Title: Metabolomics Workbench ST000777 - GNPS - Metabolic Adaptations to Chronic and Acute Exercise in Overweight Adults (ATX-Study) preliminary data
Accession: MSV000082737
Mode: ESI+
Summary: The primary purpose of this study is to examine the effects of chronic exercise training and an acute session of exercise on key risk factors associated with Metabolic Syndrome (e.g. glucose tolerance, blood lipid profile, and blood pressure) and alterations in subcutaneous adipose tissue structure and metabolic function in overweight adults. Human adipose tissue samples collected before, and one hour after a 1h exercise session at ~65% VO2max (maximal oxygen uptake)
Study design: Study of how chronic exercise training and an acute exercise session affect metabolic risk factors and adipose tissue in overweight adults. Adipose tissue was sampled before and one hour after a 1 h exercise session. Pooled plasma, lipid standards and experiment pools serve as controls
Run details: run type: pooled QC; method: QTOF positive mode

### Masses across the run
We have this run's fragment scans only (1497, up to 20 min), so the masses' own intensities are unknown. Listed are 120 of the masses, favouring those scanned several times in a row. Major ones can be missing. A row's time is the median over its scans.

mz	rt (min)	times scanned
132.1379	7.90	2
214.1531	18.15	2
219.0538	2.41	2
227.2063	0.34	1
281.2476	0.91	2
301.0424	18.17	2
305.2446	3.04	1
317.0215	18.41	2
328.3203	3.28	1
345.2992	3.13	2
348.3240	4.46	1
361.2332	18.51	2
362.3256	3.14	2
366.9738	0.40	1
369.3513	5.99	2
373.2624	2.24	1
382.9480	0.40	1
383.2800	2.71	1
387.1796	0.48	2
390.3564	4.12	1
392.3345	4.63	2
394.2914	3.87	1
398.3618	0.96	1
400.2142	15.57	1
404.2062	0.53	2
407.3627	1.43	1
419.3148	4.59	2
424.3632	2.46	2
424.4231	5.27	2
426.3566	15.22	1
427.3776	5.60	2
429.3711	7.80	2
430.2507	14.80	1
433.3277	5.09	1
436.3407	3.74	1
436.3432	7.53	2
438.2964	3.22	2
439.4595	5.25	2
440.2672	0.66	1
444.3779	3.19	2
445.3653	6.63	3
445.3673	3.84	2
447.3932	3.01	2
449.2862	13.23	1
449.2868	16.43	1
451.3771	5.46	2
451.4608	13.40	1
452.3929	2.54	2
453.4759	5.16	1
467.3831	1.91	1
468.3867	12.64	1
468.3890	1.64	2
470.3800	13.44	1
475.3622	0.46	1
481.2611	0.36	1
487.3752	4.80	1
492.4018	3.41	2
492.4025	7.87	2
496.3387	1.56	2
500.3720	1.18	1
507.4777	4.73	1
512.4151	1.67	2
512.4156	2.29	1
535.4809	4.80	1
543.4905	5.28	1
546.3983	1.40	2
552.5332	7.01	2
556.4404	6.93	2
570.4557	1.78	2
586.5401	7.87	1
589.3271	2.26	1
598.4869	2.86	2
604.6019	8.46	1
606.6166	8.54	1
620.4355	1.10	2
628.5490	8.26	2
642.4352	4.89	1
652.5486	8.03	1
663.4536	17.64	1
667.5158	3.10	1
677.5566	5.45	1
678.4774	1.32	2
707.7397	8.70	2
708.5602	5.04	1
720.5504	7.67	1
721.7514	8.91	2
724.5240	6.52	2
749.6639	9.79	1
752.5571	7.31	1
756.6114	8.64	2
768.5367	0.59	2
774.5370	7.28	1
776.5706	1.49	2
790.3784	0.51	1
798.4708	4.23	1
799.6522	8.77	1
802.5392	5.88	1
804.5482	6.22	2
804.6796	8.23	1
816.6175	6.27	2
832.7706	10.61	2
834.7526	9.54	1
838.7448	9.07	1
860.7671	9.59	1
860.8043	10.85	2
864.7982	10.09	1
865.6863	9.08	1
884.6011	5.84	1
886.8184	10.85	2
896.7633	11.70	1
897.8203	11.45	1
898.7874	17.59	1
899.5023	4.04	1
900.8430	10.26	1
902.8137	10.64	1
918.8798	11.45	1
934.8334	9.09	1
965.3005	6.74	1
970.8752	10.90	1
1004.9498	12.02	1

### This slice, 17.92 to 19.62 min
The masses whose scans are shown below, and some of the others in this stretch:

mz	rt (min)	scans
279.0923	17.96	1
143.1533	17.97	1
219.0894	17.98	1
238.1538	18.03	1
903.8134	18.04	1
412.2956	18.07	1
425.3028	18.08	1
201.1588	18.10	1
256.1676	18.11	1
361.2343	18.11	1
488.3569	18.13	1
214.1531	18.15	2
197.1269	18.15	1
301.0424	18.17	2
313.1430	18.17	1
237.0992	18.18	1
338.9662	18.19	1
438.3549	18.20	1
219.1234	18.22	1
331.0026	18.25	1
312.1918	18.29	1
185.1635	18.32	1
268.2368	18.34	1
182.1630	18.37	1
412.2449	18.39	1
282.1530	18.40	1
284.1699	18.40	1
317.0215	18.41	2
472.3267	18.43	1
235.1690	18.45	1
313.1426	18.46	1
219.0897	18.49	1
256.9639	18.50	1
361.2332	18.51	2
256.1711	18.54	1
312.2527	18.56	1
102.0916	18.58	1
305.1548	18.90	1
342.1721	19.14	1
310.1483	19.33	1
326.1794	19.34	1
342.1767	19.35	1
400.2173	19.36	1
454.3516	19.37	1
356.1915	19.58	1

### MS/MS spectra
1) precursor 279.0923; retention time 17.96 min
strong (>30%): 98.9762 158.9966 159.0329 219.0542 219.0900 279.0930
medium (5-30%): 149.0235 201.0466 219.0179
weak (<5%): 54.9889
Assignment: Likely metal adduct ion.

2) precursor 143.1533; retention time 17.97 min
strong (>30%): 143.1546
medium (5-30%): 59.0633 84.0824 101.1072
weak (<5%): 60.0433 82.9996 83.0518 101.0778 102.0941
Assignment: Tentative composition C8H19N2+. A better scan would help confirm this.

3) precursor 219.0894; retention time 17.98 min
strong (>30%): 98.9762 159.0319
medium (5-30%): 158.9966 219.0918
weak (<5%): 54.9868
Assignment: Likely metal adduct ion.

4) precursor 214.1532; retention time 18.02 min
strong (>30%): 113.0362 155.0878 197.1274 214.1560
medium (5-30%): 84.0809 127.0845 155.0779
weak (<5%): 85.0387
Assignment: Tentative composition C10H20N3O2+. A better scan would help confirm this.

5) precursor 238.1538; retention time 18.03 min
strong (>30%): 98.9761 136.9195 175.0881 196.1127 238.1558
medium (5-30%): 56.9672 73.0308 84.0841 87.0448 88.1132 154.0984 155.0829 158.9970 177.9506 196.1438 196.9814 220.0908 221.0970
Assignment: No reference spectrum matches. No formula scored well. Neutral losses: C2H2O to 196.1438. Small ions: 87.0448 C4H7O2+.

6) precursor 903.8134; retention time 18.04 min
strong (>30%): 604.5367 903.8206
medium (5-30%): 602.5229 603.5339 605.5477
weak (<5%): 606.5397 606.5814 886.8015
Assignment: Tentative composition C57H108NO6+. What was isolated is the M+1 isotope of that ion.

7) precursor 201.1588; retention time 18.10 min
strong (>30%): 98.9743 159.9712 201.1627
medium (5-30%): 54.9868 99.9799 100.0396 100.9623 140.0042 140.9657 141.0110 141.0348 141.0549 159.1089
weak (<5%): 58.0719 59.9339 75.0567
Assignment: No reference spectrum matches. No formula scored well. Small ions: 100.0396 C4H6NO2+.

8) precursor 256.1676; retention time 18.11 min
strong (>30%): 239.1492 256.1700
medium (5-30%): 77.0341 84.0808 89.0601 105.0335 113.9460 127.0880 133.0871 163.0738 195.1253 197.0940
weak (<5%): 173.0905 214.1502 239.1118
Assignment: Tentative composition C17H22NO+. The call may need more than this one scan. Some main peaks are unassigned, so the spectrum may be mixed.

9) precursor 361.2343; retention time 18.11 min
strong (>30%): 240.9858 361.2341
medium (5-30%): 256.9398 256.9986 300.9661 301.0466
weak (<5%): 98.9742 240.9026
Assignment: Tentative composition C20H34NaO4+. This ion alone may not settle the call. Some main peaks are unassigned, so the spectrum may be mixed.

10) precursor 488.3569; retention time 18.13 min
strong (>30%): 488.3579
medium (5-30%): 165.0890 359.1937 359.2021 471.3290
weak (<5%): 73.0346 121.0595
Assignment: Tentative composition C26H50NO7+.

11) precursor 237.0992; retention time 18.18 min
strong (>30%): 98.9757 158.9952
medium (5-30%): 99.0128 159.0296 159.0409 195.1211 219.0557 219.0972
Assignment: Likely calcium adduct ion: CaC9H20NO2Na+.

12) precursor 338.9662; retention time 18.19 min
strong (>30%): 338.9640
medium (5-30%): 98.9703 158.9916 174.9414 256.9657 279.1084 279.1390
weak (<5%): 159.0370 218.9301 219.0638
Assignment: Likely inorganic or metal-containing ion. A better scan would help confirm this.

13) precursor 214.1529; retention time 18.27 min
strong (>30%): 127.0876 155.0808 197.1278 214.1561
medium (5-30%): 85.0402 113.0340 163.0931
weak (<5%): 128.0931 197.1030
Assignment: Tentative composition C10H20N3O2+.
Fragment ions: m/z 85.0402 C3H5N2O+; m/z 113.0340 C4H5N2O2+; m/z 155.0808 C7H11N2O2+ loss of C3H9N; m/z 197.1278 C10H17N2O2+ loss of NH3; m/z 214.1561 C10H20N3O2+ (precursor)

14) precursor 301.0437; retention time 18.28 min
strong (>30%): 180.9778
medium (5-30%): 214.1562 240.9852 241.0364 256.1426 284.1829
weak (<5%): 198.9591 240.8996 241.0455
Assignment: Likely inorganic or metal-containing ion.

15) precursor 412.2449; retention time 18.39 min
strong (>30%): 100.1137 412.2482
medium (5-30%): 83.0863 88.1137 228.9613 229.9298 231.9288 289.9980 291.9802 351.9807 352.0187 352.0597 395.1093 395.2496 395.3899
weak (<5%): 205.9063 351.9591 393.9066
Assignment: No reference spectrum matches. No formula scored well. Small ions: 83.0863 C6H11+.

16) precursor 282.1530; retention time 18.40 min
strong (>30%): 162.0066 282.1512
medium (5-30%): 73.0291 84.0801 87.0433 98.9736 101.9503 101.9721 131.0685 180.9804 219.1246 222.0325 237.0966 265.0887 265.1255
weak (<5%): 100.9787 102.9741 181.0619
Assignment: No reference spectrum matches. No formula scored well. Neutral losses: C2H7N to 237.0966. Small ions: 87.0433 C4H7O2+, 84.0801 C5H10N+, 73.0291 C3H5O2+.

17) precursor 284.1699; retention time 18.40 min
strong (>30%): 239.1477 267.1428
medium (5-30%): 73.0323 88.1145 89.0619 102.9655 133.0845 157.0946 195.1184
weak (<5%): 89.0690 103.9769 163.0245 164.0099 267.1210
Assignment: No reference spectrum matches. Candidate ion formulas, none certain: C11H26NO7+ 0.45.

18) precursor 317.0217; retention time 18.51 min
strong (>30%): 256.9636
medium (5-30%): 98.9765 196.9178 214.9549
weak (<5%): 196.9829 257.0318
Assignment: Likely inorganic or metal-containing ion.

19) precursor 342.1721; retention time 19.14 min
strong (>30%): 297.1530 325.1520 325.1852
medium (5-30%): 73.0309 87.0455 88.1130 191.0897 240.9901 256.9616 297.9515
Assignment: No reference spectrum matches. No formula scored well. Neutral losses: CH3NO to 297.1530. Small ions: 88.1130 C5H14N+.

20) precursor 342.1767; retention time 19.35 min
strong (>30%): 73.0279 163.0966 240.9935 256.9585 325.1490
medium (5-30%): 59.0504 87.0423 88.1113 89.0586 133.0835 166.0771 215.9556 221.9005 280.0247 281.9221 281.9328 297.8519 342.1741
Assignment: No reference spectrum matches. No formula scored well. Small ions: 88.1113 C5H14N+, 73.0279 C3H5O2+.

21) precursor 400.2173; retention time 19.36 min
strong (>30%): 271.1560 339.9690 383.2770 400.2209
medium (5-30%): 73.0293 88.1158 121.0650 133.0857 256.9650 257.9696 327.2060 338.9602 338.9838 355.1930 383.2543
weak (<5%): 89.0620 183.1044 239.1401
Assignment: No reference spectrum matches. No formula scored well. Small ions: 121.0650 C8H9O+, 73.0293 C3H5O2+.

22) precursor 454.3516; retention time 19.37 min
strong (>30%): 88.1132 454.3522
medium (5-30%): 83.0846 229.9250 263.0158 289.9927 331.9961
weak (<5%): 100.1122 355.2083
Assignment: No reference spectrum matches. No formula scored well. Small ions: 100.1122 C6H14N+, 83.0846 C6H11+.

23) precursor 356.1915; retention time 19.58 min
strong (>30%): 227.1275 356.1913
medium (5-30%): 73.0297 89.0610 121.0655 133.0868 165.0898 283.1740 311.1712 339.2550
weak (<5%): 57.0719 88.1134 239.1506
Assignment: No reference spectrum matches. Candidate ion formulas, none certain: C14H30NO9+ 0.37. Neutral losses: CH3NO to 311.1712. Small ions: 133.0868 C6H13O3+, 121.0655 C8H9O+.

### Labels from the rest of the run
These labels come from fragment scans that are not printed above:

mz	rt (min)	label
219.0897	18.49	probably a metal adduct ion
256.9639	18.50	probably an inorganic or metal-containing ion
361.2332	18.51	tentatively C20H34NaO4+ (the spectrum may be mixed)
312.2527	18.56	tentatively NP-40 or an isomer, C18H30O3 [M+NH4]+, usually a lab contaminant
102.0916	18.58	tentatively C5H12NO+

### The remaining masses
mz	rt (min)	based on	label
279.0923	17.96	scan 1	probably a metal adduct ion
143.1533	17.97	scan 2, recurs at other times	tentatively C8H19N2+ (perhaps background, or a peak's tail)
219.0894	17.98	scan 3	probably a metal adduct ion
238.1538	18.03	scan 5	unknown
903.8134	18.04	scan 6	perhaps an isotope peak of C57H108NO6+
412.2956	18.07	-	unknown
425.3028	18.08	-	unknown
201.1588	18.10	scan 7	unknown
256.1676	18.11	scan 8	tentatively C17H22NO+ (the spectrum may be mixed)
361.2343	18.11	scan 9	tentatively C20H34NaO4+ (the spectrum may be mixed)
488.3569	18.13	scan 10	tentatively C26H50NO7+
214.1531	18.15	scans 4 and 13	tentatively C10H20N3O2+
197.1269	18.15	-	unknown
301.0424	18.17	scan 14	probably an inorganic or metal-containing ion
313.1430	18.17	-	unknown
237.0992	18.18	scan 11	probably a calcium adduct ion
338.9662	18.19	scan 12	probably an inorganic or metal-containing ion
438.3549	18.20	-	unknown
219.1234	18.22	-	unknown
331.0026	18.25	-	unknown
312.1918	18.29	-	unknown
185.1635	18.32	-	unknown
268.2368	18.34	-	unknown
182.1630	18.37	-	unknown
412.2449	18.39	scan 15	unknown
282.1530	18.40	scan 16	unknown
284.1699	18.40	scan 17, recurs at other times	unknown (perhaps background, or a peak's tail)
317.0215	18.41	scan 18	probably an inorganic or metal-containing ion
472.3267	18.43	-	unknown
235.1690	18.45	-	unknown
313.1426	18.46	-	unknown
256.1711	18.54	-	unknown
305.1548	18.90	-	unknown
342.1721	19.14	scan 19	unknown
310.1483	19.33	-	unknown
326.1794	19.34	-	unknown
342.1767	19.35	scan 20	unknown
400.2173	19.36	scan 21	unknown
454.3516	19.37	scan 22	unknown
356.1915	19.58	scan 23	unknown